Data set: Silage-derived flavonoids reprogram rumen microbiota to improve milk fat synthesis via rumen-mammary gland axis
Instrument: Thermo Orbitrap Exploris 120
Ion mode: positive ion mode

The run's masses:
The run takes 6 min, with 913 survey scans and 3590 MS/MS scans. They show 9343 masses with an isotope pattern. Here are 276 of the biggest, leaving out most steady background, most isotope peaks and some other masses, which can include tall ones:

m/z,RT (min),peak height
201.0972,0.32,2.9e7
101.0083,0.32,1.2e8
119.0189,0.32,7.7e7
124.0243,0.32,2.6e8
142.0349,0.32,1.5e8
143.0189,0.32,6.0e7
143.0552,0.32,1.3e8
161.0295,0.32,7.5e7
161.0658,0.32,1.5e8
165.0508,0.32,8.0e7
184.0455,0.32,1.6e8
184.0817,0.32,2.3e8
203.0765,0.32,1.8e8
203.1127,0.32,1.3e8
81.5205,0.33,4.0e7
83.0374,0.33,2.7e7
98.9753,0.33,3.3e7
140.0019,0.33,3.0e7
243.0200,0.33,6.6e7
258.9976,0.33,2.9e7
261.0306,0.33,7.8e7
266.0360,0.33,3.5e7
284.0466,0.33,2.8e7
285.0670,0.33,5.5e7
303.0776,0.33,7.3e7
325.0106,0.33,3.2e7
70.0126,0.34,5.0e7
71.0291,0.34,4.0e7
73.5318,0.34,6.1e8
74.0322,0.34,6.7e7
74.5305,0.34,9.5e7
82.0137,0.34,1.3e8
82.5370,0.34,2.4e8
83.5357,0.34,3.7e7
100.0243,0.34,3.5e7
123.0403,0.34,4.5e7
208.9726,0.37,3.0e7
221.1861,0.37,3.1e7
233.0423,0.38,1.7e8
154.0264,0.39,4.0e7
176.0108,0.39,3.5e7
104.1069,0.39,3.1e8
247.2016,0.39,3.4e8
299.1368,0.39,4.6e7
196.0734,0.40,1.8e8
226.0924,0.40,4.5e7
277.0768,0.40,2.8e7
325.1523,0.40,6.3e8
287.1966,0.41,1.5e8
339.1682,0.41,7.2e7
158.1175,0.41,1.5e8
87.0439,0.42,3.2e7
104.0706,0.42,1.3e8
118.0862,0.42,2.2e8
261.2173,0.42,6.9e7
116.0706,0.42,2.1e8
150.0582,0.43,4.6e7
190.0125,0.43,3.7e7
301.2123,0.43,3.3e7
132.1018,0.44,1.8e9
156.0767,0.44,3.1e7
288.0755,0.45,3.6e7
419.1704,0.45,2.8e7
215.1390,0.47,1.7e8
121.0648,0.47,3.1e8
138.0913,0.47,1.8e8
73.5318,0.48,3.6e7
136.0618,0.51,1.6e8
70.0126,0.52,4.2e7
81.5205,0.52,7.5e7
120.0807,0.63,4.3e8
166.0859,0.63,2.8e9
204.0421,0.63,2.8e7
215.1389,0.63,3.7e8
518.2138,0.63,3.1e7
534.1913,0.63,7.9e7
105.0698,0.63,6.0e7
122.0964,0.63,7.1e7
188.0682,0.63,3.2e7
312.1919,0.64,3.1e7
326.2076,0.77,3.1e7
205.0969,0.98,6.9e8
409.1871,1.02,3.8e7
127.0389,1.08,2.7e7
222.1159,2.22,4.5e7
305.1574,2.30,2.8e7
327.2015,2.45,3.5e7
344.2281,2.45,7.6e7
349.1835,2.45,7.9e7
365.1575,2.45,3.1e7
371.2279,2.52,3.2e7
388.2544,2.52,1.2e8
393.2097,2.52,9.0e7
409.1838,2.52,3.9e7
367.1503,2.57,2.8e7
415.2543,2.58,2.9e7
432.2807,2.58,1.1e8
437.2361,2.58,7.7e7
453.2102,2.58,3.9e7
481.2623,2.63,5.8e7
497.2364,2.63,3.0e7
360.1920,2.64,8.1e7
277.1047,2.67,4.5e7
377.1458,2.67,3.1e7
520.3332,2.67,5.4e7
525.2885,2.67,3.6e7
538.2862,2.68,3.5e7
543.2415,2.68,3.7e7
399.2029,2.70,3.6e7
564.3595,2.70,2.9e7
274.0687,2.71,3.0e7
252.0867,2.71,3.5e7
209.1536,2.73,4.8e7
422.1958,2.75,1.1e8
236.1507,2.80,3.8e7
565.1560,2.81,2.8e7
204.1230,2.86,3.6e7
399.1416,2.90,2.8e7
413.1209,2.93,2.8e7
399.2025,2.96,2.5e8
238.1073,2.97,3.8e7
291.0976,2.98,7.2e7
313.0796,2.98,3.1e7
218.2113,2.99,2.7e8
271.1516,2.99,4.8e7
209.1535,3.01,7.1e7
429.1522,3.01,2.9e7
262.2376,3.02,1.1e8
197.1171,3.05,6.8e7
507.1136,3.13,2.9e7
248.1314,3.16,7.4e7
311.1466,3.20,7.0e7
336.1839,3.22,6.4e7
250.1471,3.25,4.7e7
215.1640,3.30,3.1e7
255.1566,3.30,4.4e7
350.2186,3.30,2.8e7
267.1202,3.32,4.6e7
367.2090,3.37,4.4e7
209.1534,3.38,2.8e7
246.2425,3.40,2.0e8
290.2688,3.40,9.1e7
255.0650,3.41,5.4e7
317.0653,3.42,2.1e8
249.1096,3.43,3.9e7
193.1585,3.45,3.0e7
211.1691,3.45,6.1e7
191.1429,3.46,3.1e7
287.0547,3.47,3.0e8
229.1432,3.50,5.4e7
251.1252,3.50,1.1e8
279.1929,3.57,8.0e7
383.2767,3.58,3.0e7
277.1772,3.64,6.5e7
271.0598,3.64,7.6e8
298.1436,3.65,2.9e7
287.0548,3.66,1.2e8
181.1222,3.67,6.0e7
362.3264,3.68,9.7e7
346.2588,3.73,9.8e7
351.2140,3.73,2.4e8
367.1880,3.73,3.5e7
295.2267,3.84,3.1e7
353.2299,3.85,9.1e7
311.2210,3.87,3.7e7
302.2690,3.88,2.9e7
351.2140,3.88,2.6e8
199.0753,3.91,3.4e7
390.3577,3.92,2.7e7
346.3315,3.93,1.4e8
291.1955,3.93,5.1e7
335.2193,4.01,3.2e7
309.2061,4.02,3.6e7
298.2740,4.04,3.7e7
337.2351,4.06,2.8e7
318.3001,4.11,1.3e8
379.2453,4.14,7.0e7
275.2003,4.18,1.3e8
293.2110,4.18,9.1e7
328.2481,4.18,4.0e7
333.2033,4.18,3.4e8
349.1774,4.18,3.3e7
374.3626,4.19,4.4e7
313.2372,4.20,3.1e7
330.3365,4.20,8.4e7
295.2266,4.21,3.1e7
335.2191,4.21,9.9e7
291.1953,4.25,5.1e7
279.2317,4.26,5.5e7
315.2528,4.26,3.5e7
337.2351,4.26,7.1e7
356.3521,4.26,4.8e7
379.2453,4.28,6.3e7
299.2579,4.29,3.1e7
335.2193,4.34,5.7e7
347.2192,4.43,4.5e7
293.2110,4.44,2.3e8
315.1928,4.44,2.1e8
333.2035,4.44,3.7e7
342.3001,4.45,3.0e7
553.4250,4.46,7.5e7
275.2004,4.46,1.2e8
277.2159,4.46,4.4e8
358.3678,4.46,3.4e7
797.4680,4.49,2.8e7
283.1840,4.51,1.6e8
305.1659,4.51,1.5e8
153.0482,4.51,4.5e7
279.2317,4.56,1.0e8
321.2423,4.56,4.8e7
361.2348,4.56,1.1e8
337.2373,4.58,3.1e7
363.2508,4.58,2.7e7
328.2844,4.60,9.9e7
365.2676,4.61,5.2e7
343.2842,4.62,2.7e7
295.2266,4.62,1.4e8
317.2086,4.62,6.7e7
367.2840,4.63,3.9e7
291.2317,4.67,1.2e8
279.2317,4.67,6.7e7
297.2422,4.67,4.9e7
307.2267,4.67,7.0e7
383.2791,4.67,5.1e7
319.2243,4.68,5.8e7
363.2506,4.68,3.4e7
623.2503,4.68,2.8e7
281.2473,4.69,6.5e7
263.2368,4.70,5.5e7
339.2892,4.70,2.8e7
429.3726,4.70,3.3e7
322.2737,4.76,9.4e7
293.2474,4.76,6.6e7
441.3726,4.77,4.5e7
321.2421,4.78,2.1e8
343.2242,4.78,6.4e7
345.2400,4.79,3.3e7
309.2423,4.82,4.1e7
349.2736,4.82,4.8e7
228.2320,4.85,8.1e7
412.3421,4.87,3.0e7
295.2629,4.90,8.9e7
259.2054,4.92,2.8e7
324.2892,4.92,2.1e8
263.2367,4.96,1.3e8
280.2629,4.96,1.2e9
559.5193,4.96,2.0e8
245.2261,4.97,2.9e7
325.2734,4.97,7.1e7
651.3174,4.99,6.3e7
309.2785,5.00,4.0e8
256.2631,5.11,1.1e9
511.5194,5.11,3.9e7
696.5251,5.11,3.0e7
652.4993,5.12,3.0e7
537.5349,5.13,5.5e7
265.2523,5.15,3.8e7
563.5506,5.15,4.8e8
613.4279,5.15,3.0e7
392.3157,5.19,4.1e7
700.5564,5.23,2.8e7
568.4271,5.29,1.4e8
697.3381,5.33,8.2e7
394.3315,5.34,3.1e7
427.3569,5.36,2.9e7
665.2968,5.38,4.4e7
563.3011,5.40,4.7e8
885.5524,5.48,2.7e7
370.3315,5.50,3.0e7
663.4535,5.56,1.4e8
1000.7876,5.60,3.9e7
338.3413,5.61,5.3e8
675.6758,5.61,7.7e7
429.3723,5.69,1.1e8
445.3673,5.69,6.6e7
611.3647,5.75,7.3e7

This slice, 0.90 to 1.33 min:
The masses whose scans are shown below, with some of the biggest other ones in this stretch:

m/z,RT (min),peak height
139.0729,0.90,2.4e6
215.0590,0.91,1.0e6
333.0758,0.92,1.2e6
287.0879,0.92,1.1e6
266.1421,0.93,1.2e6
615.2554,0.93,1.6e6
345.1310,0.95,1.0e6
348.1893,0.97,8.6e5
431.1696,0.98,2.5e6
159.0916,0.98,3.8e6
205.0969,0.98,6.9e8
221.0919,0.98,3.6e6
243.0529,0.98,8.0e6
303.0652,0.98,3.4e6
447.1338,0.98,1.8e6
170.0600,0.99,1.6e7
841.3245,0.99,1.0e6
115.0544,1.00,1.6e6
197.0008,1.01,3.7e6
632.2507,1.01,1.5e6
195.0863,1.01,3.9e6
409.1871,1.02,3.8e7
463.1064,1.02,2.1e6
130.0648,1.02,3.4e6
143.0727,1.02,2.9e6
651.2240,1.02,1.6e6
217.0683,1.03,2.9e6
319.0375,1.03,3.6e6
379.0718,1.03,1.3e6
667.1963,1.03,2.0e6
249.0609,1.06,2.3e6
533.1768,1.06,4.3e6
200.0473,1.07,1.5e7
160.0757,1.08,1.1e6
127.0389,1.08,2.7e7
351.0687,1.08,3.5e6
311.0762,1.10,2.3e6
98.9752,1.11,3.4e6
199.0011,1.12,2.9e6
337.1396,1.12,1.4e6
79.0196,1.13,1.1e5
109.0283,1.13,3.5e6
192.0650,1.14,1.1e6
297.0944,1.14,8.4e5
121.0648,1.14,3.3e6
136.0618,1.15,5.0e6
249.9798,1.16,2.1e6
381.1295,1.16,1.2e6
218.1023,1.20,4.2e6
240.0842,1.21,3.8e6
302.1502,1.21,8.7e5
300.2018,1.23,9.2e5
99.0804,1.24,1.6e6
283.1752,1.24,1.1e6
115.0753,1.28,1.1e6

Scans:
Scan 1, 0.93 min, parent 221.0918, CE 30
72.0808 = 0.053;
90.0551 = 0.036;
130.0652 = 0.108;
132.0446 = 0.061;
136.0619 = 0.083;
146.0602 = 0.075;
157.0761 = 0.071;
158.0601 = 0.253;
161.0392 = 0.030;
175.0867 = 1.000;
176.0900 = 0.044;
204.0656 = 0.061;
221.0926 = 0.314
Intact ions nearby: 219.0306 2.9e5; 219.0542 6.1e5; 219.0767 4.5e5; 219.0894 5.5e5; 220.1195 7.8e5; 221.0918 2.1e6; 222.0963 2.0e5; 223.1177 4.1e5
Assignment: [M+H]+ of C11H12N2O3; best candidate, uncertain: Oxindolylalanine, NC(CC1C(=O)Nc2ccccc21)C(=O)O. Estimated probability 0.62.
Chance of each structure for C11H12N2O3 [M+H]+:
- 0.62 Oxindolylalanine, NC(CC1C(=O)Nc2ccccc21)C(=O)O
- 0.04 O=C(O)C1CC2c3ccccc3NOC2N1
- 0.04 2-(3-amino-2-oxo-3,4-dihydro-1H-quinolin-4-yl)acetic acid, NC1C(=O)Nc2ccccc2C1CC(=O)O
- 0.03 O=C(O)C1CC2(O)c3ccccc3NC2N1
- 0.27 other
Fragment ions:
- 130.0652 C9H8N+
- 132.0446 C8H6NO+
- 146.0602 C9H8NO+
- 157.0761 C10H9N2+
- 158.0601 C10H8NO+
- 175.0867 C10H11N2O+
- 204.0656 C11H10NO3+
- 221.0926 precursor

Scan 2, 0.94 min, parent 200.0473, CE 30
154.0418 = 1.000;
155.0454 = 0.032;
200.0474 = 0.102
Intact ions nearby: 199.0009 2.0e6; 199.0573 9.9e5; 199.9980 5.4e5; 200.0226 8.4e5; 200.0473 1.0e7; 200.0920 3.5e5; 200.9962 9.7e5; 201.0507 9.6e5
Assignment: Likely Fenclonine, NC(Cc1ccc(Cl)cc1)C(=O)O (C9H10ClNO2, [M+H]+). Estimated probability 0.87. Class: Carboxylic acids and derivatives.
Chance of each structure for C9H10ClNO2 [M+H]+:
- 0.87 Fenclonine, NC(Cc1ccc(Cl)cc1)C(=O)O
- 0.13 other
Fragment ions:
- 154.0418 C8H9ClN+
- 200.0474 precursor

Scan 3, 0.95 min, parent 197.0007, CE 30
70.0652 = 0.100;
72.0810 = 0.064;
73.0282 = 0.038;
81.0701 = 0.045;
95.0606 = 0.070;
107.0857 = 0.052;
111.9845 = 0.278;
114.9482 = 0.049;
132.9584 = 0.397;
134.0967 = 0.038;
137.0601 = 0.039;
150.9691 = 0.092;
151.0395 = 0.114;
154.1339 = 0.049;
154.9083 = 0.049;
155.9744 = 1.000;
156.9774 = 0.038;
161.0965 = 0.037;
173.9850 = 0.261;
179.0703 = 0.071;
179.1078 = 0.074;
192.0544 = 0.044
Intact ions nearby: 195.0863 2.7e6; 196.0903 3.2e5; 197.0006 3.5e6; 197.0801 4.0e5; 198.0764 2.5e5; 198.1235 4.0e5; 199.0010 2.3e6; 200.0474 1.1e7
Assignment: Reads as metal adduct ion. Estimated probability 0.75.

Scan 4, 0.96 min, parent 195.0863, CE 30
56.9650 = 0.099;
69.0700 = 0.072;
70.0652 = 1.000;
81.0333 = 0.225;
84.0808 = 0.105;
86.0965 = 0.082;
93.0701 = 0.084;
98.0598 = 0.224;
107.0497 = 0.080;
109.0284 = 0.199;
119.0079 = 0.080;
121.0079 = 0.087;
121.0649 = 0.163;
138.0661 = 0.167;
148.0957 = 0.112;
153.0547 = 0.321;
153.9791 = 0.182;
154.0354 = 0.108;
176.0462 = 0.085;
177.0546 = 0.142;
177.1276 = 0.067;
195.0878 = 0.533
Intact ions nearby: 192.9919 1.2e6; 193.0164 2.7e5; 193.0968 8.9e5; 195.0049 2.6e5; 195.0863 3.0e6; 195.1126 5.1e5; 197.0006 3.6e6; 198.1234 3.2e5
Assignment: Low-mass fragments fit 138.0661 C6H8N3O+, 107.0497 C7H7O+, 98.0598 C5H8NO+, 84.0808 C5H10N+, 70.0652 C4H8N+. Often a marker: 70.0652 (proline immonium); isomers are possible. No formula scored well. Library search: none.

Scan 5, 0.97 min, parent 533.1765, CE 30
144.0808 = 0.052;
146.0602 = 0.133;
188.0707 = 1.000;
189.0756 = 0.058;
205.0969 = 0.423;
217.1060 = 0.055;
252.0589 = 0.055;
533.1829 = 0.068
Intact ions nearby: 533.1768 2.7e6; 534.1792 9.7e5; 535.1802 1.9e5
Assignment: Ranked ion formulas (unconfirmed): C25H29N2O11+ 0.71. If C25H29N2O11+: peaks explained: 205.0969 C11H13N2O2+, 188.0707 C11H10NO2+, 146.0602 C9H8NO+, 144.0808 C10H10N+. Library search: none.

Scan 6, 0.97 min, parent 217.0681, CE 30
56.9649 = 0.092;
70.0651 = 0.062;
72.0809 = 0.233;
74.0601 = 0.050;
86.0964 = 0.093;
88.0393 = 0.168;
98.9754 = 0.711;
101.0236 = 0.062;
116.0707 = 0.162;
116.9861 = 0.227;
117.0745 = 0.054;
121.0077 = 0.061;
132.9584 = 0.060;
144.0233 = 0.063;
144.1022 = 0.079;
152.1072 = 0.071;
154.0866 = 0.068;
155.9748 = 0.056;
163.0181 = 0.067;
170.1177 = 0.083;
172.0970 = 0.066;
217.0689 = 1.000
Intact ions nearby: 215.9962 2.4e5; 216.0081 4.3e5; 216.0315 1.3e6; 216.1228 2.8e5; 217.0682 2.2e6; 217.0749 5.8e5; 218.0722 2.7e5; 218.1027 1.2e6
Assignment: Low-mass fragments fit 88.0393 C3H6NO2+, 74.0601 C3H8NO+, 70.0651 C4H8N+. No formula scored well. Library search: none.

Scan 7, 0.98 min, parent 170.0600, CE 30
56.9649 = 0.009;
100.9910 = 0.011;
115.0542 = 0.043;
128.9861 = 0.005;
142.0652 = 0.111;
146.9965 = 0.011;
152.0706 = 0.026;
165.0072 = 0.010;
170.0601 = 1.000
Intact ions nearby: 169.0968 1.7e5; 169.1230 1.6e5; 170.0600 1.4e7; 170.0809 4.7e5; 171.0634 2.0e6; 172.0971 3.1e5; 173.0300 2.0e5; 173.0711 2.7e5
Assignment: Composition C11H8NO+; not identified further. Estimated probability 0.99.
Fragment ions:
- 115.0542 C9H7+
- 142.0652 C10H8N+
- 170.0601 precursor

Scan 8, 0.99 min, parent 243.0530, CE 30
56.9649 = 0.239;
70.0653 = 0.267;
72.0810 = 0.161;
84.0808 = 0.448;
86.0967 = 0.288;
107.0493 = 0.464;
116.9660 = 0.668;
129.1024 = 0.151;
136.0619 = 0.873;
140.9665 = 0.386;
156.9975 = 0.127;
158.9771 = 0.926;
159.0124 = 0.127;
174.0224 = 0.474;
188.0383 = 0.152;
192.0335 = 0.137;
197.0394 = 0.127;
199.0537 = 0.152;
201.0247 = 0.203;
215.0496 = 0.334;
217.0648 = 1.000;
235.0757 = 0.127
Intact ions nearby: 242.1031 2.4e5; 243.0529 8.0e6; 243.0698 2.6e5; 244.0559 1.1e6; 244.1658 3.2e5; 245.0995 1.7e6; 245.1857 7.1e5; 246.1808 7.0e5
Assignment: Composition C11H12KN2O2+; not identified further. Another ion of the same compound would help confirm this. Much of the strong signal is not assigned to this ion.

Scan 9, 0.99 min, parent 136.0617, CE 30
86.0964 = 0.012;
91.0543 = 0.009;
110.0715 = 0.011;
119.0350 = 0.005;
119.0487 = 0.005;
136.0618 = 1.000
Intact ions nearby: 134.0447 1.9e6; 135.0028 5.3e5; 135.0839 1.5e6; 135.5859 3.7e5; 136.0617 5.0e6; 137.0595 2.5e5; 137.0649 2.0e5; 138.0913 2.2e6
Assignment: Ion formula probably C5H6N5+.

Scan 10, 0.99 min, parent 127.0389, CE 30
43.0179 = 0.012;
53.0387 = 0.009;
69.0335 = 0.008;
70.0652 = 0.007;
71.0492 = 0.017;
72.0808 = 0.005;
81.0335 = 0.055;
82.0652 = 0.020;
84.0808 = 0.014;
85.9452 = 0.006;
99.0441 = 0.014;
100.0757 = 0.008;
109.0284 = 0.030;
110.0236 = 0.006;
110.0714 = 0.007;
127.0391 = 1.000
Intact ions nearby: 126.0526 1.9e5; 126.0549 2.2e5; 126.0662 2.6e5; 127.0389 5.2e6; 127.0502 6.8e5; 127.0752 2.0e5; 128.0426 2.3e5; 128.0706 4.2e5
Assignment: Losses from the precursor: H2O to 109.0284, CO to 99.0441, CH2O2 to 81.0335, C2H2O3 to 53.0387. Low-mass fragments fit 109.0284 C6H5O2+, 99.0441 C5H7O2+, 81.0335 C5H5O+, 71.0492 C4H7O+, 69.0335 C4H5O+, 53.0387 C4H5+, 43.0179 C2H3O+. No formula scored well. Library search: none.

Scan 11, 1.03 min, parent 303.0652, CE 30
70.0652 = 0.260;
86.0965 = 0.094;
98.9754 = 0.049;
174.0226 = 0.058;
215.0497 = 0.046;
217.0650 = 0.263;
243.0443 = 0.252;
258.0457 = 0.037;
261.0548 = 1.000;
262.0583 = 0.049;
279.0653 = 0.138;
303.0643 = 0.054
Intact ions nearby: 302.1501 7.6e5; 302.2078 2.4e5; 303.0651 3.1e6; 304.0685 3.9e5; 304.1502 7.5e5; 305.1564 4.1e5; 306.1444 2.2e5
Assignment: Losses from the precursor: C2H2O to 261.0548, C2H4O2 to 243.0443, C3H2O3 to 217.0650. Low-mass fragments fit 86.0965 C5H12N+, 70.0652 C4H8N+. Often a marker: 70.0652 (proline immonium); isomers are possible. No formula scored well. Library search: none.

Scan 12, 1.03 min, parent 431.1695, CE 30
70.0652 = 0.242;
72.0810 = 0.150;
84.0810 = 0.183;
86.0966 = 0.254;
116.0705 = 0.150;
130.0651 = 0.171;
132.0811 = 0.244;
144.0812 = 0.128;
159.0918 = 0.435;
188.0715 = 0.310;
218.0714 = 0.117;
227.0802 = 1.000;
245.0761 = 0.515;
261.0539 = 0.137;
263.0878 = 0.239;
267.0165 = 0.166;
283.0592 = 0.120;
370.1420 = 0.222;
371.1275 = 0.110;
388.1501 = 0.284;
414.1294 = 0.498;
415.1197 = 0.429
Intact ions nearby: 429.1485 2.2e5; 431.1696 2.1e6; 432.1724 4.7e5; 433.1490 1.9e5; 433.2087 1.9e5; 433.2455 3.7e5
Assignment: Elutes with scan 8, and the two masses fit one molecule, C11H12N2O2, as [M+K]+ there and [2M+Na]+ here. So this ion is probably C22H24N4NaO4+.
Fragment ions:
- 70.0652 C4H8N+
- 72.0810 C4H10N+
- 84.0810 C5H10N+
- 86.0966 C5H12N+
- 116.0705 C5H10NO2+
- 130.0651 C9H8N+
- 132.0811 C9H10N+
- 144.0812 C10H10N+
- 159.0918 C10H11N2+
- 188.0715 C11H10NO2+
- 218.0714 C14H8N3+
- 261.0539 C17H9O3+
- 263.0878 C10H14N3NaO4+•
- 283.0592 C15H8N4NaO+
- 388.1501 C20H21N4NaO3+•

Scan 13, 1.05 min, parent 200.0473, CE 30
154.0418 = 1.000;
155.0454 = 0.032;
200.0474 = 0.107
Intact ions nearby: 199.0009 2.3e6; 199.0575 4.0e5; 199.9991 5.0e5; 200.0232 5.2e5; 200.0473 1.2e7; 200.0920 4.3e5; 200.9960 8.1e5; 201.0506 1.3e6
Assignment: Likely Fenclonine, NC(Cc1ccc(Cl)cc1)C(=O)O (C9H10ClNO2, [M+H]+). Estimated probability 0.87. Class: Carboxylic acids and derivatives.
Chance of each structure for C9H10ClNO2 [M+H]+:
- 0.87 Fenclonine, NC(Cc1ccc(Cl)cc1)C(=O)O
- 0.13 other
Fragment ions:
- 154.0418 C8H9ClN+
- 200.0474 precursor

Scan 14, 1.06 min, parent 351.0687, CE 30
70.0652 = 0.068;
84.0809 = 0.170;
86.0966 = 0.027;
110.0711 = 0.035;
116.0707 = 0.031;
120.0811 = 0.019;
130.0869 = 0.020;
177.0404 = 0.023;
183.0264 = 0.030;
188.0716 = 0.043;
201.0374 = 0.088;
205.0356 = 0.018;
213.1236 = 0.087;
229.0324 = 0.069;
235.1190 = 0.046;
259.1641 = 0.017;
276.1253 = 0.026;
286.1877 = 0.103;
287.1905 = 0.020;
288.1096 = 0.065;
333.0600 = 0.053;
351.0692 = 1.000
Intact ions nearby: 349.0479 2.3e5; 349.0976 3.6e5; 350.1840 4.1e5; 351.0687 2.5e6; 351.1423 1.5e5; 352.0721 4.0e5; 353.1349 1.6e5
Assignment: Low-mass fragments fit 120.0811 C8H10N+, 116.0707 C5H10NO2+, 110.0711 C5H8N3+, 86.0966 C5H12N+, 84.0809 C5H10N+, 70.0652 C4H8N+. Often a marker: 110.0711 (histidine immonium), 86.0966 (leucine or isoleucine immonium), 84.0809 (lysine or pipecolate immonium); isomers are possible. No formula scored well. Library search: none.

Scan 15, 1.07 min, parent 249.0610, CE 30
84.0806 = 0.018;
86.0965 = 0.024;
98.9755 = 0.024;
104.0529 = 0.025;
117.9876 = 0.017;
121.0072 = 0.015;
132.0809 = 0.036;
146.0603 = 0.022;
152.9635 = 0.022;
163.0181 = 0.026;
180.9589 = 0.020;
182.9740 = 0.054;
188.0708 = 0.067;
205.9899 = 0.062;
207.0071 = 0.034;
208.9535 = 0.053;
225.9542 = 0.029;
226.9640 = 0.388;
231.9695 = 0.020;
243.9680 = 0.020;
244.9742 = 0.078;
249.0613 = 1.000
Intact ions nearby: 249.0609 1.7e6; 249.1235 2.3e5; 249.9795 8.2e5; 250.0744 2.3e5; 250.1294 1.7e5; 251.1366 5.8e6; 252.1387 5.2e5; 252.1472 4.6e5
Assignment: No formula scored well. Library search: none.

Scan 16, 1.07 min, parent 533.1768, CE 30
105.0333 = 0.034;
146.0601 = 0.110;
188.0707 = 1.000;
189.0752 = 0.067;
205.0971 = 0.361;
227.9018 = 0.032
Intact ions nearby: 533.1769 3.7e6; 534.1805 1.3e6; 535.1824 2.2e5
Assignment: Ranked ion formulas (unconfirmed): C25H29N2O11+ 0.68; C26H33N2O6S2+ 0.09; C17H33N4O13S+ 0.09. If C25H29N2O11+: assigned ions: 205.0971 C11H13N2O2+, 188.0707 C11H10NO2+, 146.0601 C9H8NO+. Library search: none.

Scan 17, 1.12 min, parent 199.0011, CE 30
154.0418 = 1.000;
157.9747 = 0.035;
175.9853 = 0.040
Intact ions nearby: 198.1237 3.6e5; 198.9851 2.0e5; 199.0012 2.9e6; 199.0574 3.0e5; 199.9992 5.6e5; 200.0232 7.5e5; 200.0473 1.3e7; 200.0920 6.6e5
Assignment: Reads as inorganic or metal-containing ion. A better scan would help confirm this. Estimated probability 0.78.

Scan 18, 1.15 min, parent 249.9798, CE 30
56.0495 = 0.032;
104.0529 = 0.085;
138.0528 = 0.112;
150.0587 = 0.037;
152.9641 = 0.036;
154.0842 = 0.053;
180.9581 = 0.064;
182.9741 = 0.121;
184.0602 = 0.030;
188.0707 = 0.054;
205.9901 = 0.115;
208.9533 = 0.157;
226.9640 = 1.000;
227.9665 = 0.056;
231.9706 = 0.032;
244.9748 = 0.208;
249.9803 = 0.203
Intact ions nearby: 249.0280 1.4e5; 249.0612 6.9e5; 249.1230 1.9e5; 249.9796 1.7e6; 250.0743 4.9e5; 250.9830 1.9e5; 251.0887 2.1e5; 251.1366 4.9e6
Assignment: Reads as metal adduct ion. Estimated probability 0.53.

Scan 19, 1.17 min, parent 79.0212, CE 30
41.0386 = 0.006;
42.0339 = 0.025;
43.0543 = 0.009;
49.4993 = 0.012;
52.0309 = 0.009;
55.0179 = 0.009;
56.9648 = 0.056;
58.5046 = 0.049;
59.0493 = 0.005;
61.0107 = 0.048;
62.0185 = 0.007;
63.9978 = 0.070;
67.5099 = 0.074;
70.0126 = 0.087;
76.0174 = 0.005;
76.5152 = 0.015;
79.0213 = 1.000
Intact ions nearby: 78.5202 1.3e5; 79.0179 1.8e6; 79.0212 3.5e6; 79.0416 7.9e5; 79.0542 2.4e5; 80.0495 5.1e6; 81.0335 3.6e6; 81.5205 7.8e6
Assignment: Likely Dimethyl sulfoxide, C[S+](C)[O-] (C2H6OS, [M+H]+).

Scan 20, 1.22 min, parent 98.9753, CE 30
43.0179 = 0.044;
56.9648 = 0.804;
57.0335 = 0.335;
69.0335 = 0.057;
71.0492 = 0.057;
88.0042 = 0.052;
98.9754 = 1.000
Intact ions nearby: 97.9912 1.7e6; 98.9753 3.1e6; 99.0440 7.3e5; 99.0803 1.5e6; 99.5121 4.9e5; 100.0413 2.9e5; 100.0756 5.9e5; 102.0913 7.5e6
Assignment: Losses from the precursor: C2H2O to 56.9648. No formula scored well. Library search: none. The spectrum may be mixed.

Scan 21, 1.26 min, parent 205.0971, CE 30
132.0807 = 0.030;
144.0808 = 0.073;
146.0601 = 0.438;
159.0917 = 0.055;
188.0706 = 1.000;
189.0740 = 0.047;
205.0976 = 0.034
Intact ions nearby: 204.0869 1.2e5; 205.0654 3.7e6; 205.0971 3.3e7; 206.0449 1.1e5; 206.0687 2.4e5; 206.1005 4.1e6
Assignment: This mass peaks at the same time as that of scan 8, and together they fit one molecule, C11H12N2O2, as [M+K]+ there and [M+H]+ here. C11H12N2O2, seen as [M+H]+. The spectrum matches Tryptophan, c1ccc2[nH]cc(CC(N)C(=O)O)c2c1 (MSI level 2). The spectrum does not separate it from O=C(O)CNCc1c[nH]c2ccccc12. Class: Indoles and derivatives.
Fragment ions:
- 132.0807 C9H10N+
- 144.0808 C10H10N+
- 146.0601 C9H8NO+
- 159.0917 C10H11N2+
- 188.0706 C11H10NO2+
- 205.0976 precursor

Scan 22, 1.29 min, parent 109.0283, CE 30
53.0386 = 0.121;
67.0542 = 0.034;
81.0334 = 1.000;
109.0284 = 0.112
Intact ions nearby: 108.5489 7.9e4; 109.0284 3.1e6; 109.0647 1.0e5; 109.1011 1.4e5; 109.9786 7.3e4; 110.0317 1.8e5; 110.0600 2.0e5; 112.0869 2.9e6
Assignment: Composition C6H5O2+; not identified further. Estimated probability 1.00.
Fragment ions:
- 53.0386 C4H5+
- 81.0334 C5H5O+
- 109.0284 precursor

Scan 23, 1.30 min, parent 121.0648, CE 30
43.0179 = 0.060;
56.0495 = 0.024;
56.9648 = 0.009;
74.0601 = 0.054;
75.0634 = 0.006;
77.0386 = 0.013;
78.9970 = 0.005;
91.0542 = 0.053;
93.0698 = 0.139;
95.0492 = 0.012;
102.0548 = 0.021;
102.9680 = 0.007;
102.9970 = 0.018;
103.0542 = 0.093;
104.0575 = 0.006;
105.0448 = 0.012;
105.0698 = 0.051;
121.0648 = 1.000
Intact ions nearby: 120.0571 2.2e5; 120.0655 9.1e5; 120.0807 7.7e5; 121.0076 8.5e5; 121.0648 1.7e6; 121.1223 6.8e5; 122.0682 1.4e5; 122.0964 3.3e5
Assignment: Composition C8H9O+; not identified further. Possibly formed in the source. Estimated probability 1.00.
Fragment ions:
- 43.0179 C2H3O+
- 77.0386 C6H5+
- 91.0542 C7H7+
- 93.0698 C7H9+
- 95.0492 C6H7O+
- 103.0542 C8H7+
- 121.0648 precursor

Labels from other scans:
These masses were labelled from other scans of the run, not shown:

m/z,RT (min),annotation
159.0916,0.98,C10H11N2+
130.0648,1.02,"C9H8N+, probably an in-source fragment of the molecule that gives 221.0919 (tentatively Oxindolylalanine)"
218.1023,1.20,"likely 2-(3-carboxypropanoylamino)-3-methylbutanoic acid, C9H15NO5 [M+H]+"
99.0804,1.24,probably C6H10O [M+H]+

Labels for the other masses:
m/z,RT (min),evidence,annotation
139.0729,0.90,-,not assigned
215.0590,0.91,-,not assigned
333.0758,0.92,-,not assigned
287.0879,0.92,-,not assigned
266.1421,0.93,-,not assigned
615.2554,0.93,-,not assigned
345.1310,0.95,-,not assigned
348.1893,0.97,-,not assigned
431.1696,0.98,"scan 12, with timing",probably [2M+Na]+ of the molecule that gives 205.0969 (putatively Tryptophan or an isomer)
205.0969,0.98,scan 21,"putatively Tryptophan or an isomer, C11H12N2O2 [M+H]+"
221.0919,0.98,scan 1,"tentatively Oxindolylalanine, C11H12N2O3 [M+H]+"
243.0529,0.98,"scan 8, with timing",probably [M+K]+ of the molecule that gives 205.0969 (putatively Tryptophan or an isomer)
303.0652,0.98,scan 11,not assigned
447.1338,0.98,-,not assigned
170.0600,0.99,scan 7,C11H8NO+
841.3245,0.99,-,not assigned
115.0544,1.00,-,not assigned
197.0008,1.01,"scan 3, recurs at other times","probably a metal adduct ion (perhaps background, or a peak's tail)"
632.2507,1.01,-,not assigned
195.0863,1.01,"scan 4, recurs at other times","not assigned (perhaps background, or a peak's tail)"
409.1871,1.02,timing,probably [2M+H]+ of the molecule that gives 205.0969 (putatively Tryptophan or an isomer)
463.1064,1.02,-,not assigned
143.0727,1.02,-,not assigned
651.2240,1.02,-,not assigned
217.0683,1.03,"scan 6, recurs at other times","not assigned (perhaps background, or a peak's tail)"
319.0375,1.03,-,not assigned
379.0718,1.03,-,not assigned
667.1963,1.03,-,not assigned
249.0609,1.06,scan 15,not assigned
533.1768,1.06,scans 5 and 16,not assigned
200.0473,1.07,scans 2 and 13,"likely Fenclonine, C9H10ClNO2 [M+H]+, often an added standard"
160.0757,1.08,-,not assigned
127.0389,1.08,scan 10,not assigned
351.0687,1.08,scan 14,not assigned
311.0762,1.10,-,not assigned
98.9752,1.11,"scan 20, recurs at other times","not assigned (perhaps background, or a peak's tail)"
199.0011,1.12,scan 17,probably an inorganic or metal-containing ion
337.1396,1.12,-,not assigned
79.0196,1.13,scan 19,"likely Dimethyl sulfoxide, C2H6OS [M+H]+, usually a lab contaminant"
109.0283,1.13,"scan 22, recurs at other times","C6H5O2+ (perhaps background, or a peak's tail)"
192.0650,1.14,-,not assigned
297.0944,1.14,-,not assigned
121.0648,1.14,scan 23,C8H9O+
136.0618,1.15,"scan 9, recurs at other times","tentatively C5H6N5+ (perhaps background, or a peak's tail)"
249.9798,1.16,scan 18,probably a metal adduct ion
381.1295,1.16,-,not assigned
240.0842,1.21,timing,probably [M+Na]+ of the molecule that gives 218.1023 (C9H15NO5)
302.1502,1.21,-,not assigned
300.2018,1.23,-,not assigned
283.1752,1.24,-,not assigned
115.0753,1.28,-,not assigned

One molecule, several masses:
- At 0.98 min, 4 masses probably come from one molecule, putatively Tryptophan or an isomer (C11H12N2O2): 205.0969 [M+H]+, 243.0529 [M+K]+, 409.1871 [2M+H]+ and 431.1696 [2M+Na]+.
- At 0.98 min, 2 masses probably come from one molecule, tentatively Oxindolylalanine (C11H12N2O3): 221.0919 [M+H]+ and 130.0648 fragment.
- At 1.20 min, 2 masses probably come from one molecule, likely 2-(3-carboxypropanoylamino)-3-methylbutanoic acid (C9H15NO5): 218.1023 [M+H]+ and 240.0842 [M+Na]+.